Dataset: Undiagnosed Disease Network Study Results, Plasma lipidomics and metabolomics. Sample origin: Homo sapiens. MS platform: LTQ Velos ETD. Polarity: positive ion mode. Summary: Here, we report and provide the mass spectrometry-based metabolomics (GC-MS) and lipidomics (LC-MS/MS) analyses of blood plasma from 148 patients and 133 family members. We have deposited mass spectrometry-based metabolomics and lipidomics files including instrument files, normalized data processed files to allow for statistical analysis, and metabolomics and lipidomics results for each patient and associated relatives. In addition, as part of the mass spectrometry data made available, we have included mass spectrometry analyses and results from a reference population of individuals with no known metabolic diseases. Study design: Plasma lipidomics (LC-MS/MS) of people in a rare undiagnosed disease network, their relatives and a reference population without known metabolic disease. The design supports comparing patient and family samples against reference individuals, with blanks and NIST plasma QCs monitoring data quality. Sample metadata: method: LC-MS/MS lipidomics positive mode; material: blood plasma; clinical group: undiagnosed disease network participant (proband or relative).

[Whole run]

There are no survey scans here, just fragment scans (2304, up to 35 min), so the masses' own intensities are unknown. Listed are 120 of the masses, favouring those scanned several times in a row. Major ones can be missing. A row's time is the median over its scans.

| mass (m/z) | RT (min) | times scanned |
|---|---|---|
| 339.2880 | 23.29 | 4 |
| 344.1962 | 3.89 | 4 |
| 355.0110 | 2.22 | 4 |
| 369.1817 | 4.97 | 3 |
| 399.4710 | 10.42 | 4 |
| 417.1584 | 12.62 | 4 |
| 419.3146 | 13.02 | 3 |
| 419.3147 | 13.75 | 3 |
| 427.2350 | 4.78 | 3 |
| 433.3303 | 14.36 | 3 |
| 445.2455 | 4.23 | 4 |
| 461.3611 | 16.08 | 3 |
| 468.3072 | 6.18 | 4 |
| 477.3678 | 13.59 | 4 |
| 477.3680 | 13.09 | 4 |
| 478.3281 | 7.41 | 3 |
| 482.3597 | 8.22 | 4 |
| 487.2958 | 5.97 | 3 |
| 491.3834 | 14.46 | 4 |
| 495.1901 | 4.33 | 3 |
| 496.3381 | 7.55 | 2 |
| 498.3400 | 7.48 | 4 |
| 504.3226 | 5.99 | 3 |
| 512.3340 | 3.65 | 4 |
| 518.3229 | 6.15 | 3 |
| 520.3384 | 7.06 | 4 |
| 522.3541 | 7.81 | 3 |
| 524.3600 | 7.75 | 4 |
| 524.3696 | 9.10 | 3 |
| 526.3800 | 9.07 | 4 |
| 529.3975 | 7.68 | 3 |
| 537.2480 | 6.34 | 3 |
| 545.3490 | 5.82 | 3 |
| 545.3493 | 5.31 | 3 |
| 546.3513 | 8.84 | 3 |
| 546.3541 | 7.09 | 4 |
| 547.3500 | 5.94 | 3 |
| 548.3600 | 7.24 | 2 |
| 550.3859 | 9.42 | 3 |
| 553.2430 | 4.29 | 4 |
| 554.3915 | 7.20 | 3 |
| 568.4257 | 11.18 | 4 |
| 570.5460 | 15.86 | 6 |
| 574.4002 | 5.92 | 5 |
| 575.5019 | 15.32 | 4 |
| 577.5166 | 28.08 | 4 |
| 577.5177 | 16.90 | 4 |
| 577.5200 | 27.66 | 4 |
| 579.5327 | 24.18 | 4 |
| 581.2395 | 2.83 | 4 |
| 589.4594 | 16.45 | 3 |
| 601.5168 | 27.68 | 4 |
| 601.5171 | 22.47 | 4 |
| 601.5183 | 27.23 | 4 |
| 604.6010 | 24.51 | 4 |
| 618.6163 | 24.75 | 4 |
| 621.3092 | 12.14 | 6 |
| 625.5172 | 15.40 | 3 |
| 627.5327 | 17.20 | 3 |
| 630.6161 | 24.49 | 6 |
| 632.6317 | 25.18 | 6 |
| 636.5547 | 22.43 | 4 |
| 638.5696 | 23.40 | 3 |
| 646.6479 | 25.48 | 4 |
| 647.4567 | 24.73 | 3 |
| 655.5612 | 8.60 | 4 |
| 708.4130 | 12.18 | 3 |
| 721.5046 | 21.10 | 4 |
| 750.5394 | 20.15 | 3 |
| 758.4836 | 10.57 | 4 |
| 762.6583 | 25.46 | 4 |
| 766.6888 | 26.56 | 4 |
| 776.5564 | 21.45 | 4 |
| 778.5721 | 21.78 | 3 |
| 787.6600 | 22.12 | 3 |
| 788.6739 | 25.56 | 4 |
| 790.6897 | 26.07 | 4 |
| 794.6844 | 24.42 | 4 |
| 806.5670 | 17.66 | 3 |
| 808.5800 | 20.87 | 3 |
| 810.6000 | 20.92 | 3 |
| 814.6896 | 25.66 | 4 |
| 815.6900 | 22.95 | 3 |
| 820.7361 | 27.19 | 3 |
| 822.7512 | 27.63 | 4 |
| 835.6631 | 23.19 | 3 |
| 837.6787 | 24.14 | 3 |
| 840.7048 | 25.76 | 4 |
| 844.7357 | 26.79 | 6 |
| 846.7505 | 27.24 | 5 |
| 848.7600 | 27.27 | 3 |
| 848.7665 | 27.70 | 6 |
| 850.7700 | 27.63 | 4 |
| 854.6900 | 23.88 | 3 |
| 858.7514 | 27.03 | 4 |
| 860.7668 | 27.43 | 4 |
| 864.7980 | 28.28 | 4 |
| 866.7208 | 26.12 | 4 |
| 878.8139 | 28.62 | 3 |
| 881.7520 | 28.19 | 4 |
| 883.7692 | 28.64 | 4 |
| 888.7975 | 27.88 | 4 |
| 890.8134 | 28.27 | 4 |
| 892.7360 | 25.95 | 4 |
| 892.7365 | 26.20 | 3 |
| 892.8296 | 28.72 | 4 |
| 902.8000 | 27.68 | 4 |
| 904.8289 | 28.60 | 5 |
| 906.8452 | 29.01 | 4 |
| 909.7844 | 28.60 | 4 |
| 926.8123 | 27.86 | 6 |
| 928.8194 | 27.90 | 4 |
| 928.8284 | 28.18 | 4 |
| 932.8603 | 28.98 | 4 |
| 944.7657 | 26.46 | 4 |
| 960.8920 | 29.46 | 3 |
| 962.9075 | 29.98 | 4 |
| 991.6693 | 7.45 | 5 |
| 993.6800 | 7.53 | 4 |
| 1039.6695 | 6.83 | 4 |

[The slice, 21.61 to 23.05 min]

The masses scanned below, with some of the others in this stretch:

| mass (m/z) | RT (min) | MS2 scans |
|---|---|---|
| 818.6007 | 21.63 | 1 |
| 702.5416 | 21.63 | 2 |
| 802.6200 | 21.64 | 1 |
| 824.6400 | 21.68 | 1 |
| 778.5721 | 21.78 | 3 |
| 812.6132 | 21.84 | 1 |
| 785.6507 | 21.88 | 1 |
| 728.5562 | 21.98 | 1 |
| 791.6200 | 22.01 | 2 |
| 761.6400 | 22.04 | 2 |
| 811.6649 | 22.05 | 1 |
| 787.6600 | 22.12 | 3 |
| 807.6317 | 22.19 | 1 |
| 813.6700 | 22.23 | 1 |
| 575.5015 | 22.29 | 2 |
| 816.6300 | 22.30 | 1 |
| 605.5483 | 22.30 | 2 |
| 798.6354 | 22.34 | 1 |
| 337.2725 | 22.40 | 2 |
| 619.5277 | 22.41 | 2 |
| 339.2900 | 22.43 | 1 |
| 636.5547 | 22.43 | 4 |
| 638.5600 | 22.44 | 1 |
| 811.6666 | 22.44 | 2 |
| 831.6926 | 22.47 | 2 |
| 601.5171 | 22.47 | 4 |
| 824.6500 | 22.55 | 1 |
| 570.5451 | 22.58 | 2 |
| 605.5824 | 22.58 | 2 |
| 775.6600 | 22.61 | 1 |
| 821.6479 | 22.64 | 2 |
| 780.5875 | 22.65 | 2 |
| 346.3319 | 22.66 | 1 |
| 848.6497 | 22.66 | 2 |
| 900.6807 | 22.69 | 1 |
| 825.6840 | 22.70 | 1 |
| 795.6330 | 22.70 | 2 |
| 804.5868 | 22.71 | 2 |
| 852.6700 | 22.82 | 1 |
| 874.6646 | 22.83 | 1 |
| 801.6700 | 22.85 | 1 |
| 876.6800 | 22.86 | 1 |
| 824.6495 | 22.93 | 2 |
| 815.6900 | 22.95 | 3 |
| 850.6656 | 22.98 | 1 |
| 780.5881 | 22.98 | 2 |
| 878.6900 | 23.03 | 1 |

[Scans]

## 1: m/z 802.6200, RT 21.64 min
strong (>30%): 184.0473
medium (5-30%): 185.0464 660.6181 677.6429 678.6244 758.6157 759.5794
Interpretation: Tentative composition C45H87NO8P+. The selected precursor is its M+2 isotope peak.

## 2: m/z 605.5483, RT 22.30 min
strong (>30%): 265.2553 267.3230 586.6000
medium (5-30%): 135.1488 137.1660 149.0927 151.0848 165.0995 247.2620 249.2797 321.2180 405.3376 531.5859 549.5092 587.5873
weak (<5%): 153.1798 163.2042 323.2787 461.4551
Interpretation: Tentative composition C39H73O4+.

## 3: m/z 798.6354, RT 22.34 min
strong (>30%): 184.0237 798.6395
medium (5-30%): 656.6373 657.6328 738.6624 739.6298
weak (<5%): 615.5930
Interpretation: Tentative composition C46H89NO7P+. This scan alone may not settle the call.

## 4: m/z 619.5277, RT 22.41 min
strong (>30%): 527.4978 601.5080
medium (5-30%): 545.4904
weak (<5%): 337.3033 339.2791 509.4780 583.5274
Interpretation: Tentative composition C39H71O5+. This scan alone may not settle the call.

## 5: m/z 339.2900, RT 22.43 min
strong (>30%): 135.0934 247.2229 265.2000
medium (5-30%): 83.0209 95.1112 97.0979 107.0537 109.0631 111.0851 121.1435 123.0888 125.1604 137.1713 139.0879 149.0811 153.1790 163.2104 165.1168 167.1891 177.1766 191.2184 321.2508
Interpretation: Tentative composition C21H39O3+. This scan alone may not settle the call. Some main peaks are unassigned, so the spectrum may be mixed.

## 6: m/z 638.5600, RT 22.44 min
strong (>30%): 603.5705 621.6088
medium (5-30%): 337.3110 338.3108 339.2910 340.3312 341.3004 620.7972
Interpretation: Tentative composition C39H74NO5+. The selected precursor is its M+2 isotope peak.

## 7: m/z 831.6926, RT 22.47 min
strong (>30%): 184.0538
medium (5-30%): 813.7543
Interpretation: Tentative composition C47H96N2O7P+. This scan alone may not settle the call.

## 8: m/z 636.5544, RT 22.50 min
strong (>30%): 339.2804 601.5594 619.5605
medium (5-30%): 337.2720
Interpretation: The ion is C39H74NO5+. This scan alone may not settle the call. Some main peaks are unassigned, so the spectrum may be mixed.

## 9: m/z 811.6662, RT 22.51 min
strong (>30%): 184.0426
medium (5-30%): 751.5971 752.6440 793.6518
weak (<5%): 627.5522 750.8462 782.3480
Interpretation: Likely formula C47H91N2O6P ([M+H]+, ion C47H92N2O6P+). This scan alone may not settle the call. Confidence 0.72.
Assigned peaks:
  751.5971 = C45H84O6P+ (loss of C2H8N2)

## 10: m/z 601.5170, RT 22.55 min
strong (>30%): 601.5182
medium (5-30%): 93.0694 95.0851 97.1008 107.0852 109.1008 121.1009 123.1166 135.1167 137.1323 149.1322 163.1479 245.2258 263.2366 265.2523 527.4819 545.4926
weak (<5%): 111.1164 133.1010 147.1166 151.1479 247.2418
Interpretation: Tentative composition C39H69O4+. Confidence 0.85.
Assigned peaks:
  601.5182 = C39H69O4+ (precursor)
  545.4926 = C36H65O3+ (loss of C3H4O)
  527.4819 = C36H63O2+ (loss of C3H6O2)
  265.2523 = C18H33O+
  263.2366 = C18H31O+
  247.2418 = C18H31+
  245.2258 = C18H29+
  163.1479 = C12H19+
  151.1479 = C11H19+
  149.1322 = C11H17+
  147.1166 = C11H15+
  137.1323 = C10H17+
  135.1167 = C10H15+
  133.1010 = C10H13+
  123.1166 = C9H15+
  121.1009 = C9H13+
  111.1164 = C8H15+
  109.1008 = C8H13+
  107.0852 = C8H11+
  97.1008 = C7H13+
  95.0851 = C7H11+
  93.0694 = C7H9+

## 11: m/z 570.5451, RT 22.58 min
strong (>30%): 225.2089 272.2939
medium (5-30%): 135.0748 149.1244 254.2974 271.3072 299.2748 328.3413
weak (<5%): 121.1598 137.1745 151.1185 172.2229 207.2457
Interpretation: Tentative composition C35H72NO4+. This scan alone may not settle the call. Confidence 0.74.
Assigned peaks:
  272.2939 = C17H38NO+

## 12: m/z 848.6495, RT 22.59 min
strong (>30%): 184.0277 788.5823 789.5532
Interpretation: Tentative composition C50H91NO7P+. This scan alone may not settle the call. Confidence 0.84.
Assigned peaks:
  184.0277 = C8H9O3P+•

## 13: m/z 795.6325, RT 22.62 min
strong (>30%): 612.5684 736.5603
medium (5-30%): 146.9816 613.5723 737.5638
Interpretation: Likely formula C44H89N2O6P ([M+Na]+, ion C44H89N2NaO6P+). Confidence 0.78. Likely class: Sphingolipids.
Assigned peaks:
  736.5603 = C41H80NNaO6P+ (loss of C3H9N)
  146.9816 = C2H5NaO4P+

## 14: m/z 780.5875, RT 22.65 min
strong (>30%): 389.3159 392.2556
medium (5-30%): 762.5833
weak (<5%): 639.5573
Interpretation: A weak lead: PE 40:3, C45H84NO8P, [M+H-H2O]+. This scan alone may not settle the call. Confidence 0.58.
Assigned peaks:
  392.2556 = C19H39NO5P+
  389.3159 = C22H46O3P+

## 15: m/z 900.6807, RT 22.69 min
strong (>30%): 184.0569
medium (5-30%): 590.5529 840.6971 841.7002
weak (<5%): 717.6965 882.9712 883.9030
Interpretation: Tentative composition C54H95NO7P+. This scan alone may not settle the call.

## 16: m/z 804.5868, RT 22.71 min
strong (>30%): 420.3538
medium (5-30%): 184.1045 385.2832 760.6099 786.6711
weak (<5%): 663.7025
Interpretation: The ion is C47H83NO7P+. This scan alone may not settle the call.

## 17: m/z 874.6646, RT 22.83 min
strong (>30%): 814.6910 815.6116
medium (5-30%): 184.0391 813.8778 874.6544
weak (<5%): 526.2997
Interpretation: Tentative composition C52H93NO7P+. This scan alone may not settle the call.

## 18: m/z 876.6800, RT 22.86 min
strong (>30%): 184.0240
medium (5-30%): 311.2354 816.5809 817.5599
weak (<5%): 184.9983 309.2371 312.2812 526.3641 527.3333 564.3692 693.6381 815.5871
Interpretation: Tentative composition C52H95NO7P+. This scan alone may not settle the call.

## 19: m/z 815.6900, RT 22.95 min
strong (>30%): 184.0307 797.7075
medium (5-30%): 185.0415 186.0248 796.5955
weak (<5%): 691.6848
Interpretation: Tentative composition C47H94N2O6P+. The selected precursor is its M+2 isotope peak. Confidence 0.52.

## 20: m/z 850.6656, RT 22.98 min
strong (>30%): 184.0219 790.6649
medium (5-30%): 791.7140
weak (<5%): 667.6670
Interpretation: The ion is C50H93NO7P+. This scan alone may not settle the call. Some main peaks are unassigned, so the spectrum may be mixed.

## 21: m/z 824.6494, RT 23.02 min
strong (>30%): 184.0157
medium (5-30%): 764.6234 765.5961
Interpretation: Likely formula C48H90NO7P ([M+H]+, ion C48H91NO7P+). This scan alone may not settle the call. Confidence 0.79.
Assigned peaks:
  184.0157 = C7H7NO3P+

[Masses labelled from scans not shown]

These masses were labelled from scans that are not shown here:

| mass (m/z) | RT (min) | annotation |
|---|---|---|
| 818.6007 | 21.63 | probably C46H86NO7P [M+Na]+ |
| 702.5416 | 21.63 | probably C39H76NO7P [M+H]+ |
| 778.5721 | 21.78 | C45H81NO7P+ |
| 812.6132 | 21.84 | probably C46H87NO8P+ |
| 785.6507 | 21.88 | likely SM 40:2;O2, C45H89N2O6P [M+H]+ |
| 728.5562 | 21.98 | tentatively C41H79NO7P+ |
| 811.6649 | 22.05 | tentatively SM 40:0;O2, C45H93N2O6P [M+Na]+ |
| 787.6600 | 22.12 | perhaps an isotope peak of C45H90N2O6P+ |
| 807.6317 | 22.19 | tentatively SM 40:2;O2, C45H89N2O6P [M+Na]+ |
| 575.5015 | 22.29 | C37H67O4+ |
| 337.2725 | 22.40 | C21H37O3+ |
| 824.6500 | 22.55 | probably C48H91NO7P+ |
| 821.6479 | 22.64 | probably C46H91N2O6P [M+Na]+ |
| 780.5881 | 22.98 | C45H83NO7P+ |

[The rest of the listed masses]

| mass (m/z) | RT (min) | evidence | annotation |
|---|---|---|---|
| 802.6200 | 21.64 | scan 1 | perhaps an isotope peak of C45H87NO8P+ |
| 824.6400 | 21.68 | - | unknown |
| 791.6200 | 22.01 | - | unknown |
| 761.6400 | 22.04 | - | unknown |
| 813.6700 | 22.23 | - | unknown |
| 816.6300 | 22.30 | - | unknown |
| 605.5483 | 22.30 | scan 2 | tentatively C39H73O4+ |
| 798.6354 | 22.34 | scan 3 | tentatively C46H89NO7P+ |
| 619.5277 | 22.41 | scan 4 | tentatively C39H71O5+ |
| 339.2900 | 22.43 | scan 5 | tentatively C21H39O3+ (the spectrum may be mixed) |
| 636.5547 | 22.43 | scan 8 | probably C39H74NO5+ (the spectrum may be mixed) |
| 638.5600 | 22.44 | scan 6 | perhaps an isotope peak of C39H74NO5+ |
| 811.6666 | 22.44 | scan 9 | probably C47H91N2O6P [M+H]+ |
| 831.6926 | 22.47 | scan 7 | tentatively C47H96N2O7P+ |
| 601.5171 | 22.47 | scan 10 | tentatively C39H69O4+ |
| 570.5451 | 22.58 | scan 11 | tentatively C35H72NO4+ |
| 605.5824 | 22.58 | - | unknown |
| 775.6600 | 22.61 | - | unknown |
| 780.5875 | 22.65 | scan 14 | tentatively PE 40:3, C45H84NO8P [M+H-H2O]+ |
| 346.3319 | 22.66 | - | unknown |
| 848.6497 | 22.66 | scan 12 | tentatively C50H91NO7P+ |
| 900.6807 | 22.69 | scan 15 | tentatively C54H95NO7P+ |
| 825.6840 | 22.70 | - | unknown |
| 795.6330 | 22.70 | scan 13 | probably C44H89N2O6P [M+Na]+ |
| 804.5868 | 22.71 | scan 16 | probably C47H83NO7P+ |
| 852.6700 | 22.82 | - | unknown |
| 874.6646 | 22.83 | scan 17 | tentatively C52H93NO7P+ |
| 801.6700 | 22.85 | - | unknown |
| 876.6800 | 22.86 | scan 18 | tentatively C52H95NO7P+ |
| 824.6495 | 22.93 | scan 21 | probably C48H90NO7P [M+H]+ |
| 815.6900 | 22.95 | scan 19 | perhaps an isotope peak of C47H94N2O6P+ |
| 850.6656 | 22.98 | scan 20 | probably C50H93NO7P+ (the spectrum may be mixed) |
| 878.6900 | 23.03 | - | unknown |